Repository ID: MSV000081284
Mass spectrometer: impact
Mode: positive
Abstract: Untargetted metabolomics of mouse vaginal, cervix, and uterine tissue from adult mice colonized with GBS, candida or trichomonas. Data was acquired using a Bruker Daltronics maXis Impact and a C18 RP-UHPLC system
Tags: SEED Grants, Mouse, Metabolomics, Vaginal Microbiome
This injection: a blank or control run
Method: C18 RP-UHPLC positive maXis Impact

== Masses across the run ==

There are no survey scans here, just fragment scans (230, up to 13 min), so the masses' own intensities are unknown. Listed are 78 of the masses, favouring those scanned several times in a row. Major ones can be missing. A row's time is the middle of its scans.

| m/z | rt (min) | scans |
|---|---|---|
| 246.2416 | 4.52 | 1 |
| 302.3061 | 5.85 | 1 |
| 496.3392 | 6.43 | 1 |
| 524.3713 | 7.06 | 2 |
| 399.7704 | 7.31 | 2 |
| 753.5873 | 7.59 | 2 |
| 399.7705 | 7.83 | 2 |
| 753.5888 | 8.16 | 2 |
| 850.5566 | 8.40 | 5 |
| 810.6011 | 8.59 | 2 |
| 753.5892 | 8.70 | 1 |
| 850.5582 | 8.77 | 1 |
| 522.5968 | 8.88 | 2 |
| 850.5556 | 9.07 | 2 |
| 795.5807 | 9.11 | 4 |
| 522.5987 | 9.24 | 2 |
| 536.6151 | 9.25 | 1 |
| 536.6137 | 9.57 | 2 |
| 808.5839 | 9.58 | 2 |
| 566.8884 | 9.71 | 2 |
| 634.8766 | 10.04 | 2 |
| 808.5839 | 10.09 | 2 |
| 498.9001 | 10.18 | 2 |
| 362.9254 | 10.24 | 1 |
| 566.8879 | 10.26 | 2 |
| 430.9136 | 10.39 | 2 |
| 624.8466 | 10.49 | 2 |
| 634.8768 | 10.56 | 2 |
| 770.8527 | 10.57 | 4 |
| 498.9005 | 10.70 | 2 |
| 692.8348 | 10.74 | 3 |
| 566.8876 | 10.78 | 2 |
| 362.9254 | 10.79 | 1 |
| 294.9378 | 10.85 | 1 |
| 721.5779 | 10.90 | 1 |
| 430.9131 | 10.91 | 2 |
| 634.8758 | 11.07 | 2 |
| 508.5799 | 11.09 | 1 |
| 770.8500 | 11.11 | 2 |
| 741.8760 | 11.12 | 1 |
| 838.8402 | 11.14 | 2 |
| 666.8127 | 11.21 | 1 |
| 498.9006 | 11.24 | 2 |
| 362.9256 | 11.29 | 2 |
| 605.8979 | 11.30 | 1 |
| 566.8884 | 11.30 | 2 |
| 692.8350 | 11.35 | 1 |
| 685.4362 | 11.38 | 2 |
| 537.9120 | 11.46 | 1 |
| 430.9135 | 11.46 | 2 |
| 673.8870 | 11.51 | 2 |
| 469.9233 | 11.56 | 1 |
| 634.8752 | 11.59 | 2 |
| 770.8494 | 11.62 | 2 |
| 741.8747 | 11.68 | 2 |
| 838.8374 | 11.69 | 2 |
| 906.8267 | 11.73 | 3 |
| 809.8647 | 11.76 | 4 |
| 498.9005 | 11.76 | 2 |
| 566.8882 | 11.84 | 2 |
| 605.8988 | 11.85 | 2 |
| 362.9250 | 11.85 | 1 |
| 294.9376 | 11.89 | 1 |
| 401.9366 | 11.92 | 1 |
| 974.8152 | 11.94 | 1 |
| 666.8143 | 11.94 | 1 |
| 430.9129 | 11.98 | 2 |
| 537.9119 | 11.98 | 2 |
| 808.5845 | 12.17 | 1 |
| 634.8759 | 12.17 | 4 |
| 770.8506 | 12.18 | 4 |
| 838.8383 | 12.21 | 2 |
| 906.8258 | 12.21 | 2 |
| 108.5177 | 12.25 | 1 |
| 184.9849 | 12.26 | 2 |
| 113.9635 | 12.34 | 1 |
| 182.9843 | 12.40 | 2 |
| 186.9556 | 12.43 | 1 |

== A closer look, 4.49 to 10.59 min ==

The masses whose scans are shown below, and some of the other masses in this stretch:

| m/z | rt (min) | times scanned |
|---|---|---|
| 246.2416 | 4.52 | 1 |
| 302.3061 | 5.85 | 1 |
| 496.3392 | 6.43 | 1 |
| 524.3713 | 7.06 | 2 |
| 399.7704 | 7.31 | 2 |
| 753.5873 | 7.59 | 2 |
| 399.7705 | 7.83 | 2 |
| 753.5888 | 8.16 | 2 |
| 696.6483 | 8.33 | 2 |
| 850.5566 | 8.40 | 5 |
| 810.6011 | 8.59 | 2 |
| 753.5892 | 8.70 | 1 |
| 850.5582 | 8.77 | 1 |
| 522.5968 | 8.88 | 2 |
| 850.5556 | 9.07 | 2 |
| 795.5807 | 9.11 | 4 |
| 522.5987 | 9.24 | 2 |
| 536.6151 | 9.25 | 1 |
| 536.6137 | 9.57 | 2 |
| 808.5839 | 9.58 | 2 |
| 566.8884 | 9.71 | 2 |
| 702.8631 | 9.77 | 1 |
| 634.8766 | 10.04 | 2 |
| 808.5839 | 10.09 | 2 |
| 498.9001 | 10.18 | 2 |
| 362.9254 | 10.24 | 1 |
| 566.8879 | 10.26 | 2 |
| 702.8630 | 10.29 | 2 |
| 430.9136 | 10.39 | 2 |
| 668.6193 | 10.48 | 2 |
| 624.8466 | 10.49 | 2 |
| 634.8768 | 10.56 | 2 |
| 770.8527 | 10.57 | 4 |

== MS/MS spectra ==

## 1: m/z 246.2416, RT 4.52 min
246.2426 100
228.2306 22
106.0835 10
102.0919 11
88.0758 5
Composition C14H32NO2+; not identified further. This scan alone may not settle the call.

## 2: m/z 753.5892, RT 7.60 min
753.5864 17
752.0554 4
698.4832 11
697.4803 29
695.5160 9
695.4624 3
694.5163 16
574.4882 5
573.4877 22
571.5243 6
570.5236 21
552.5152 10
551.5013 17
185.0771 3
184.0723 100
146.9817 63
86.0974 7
Best ion formula, uncertain: C41H83N2NaO6P+. Estimated probability 0.67.

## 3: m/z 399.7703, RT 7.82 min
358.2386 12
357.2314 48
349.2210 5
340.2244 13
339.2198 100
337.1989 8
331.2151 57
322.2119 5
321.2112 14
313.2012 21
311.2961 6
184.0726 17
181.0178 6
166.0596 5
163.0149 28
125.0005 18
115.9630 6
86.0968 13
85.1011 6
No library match. No formula scored well.

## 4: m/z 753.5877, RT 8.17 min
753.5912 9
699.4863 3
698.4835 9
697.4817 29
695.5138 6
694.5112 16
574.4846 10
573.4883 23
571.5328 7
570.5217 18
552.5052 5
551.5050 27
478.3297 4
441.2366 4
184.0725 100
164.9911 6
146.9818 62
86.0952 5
Best ion formula, uncertain: C41H83N2NaO6P+. Estimated probability 0.67.

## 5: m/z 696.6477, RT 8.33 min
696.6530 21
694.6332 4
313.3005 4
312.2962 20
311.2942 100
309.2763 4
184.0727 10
Best ion formula, uncertain: C43H86NO5+. Estimated probability 0.61.
Structure candidates for C43H86NO5 [M]+, most likely first: 48% 2-hydroxyethyl-methyl-bis(2-octadecanoyloxyethyl)azanium, CCCCCCCCCCCCCCCCCC(=O)OCC[N+](C)(CCO)CCOC(=O)CCCCCCCCCCCCCCCCC | 52% not listed

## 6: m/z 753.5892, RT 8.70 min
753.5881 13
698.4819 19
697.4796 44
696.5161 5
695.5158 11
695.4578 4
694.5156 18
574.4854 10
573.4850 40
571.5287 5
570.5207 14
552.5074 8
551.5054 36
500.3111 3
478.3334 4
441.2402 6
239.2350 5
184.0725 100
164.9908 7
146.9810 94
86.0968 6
Best ion formula, uncertain: C41H83N2NaO6P+. Estimated probability 0.67.

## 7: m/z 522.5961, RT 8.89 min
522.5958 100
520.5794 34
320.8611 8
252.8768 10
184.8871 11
Composition C36H76N+; not identified further.

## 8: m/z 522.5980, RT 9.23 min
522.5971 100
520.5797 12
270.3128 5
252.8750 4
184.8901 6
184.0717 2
Composition C36H76N+; not identified further. This scan alone may not settle the call.

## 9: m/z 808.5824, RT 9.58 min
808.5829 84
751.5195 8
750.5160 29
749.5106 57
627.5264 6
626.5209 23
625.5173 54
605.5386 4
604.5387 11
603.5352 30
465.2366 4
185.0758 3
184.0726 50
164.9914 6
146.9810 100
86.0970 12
Fragment formulas: 749.5106 C41H75NaO8P+, 164.9914 C2H7NaO5P+, 146.9810 C2H5NaO4P+, 86.0970 C5H12N+. Composition C44H84NNaO8P+; not identified further. Estimated probability 0.95. Likely class: Glycerophospholipids.

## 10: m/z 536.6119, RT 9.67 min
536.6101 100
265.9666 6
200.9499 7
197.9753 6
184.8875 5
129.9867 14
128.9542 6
Likely inorganic or metal-containing ion. Estimated probability 0.80.

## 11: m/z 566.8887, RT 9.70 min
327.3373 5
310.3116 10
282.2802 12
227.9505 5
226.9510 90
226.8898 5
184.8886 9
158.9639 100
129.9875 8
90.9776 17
Likely salt cluster ion. Estimated probability 0.80.

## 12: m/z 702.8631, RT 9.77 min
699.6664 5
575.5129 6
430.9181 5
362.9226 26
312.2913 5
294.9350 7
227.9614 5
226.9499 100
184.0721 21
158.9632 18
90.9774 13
Likely salt cluster ion. This scan alone may not settle the call. Estimated probability 0.70.

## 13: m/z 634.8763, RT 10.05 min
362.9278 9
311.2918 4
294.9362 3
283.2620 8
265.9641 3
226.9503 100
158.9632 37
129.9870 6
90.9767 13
Likely salt cluster ion. Estimated probability 0.80.

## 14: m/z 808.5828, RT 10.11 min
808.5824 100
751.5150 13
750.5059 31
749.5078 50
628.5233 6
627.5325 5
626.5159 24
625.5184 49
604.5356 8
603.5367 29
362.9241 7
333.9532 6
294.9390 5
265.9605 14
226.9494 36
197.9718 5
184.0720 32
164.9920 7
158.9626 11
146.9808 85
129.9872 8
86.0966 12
Composition C44H84NNaO8P+; not identified further. Estimated probability 0.95. Likely class: Glycerophospholipids.

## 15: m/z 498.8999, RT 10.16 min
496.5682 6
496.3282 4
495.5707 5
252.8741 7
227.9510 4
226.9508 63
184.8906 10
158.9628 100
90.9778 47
Likely salt cluster ion. Estimated probability 0.96.

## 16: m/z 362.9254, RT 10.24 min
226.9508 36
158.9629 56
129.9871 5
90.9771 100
Likely salt cluster ion. Estimated probability 0.80.

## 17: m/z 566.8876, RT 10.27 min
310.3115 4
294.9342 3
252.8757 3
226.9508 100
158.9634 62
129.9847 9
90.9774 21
Likely salt cluster ion. Estimated probability 0.80.

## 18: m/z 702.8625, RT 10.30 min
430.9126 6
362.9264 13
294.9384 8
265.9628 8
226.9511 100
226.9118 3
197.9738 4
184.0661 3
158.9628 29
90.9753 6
Likely salt cluster ion. This scan alone may not settle the call. Estimated probability 0.72.

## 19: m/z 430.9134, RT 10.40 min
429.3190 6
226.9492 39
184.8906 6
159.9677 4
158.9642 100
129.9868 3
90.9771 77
Likely salt cluster ion. Estimated probability 0.80.

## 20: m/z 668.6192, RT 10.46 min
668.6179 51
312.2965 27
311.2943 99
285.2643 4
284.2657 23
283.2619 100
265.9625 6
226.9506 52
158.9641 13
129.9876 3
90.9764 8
Best ion formula, uncertain: C41H82NO5+.

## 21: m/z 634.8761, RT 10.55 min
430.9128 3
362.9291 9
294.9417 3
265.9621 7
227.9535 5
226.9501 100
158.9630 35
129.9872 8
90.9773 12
Likely salt cluster ion. Estimated probability 0.80.

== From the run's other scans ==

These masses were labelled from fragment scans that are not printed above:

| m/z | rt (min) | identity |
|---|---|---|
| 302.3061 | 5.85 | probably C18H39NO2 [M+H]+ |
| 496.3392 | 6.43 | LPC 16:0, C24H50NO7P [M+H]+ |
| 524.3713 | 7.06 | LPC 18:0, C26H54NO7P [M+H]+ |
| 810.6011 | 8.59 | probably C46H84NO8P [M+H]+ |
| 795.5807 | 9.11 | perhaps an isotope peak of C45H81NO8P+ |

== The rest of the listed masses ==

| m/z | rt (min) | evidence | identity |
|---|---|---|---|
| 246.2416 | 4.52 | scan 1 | probably C14H32NO2+ |
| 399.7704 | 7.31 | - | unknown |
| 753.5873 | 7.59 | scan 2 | tentatively C41H83N2NaO6P+ |
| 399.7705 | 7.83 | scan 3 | unknown |
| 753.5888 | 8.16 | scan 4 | tentatively C41H83N2NaO6P+ |
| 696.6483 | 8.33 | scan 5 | tentatively C43H86NO5+ |
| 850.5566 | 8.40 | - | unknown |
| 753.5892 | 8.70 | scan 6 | tentatively C41H83N2NaO6P+ |
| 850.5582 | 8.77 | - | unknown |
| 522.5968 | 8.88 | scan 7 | probably C36H76N+ |
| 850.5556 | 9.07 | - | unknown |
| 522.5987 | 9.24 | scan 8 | probably C36H76N+ |
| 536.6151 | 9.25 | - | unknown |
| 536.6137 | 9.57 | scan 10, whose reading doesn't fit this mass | unknown |
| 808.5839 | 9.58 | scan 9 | C44H84NNaO8P+ |
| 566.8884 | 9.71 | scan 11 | probably a salt cluster ion |
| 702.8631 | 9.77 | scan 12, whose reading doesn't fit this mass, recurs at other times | unknown (perhaps background, or a peak's tail) |
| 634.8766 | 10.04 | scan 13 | probably a salt cluster ion |
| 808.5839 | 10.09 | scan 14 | C44H84NNaO8P+ |
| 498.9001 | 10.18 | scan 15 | probably a salt cluster ion |
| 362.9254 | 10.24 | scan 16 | probably a salt cluster ion |
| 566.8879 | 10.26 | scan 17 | probably a salt cluster ion |
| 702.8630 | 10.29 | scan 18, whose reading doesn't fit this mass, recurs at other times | unknown (perhaps background, or a peak's tail) |
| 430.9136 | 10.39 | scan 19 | probably a salt cluster ion |
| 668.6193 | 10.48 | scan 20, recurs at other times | tentatively C41H82NO5+ (perhaps background, or a peak's tail) |
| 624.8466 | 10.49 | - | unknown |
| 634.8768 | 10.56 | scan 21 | probably a salt cluster ion |
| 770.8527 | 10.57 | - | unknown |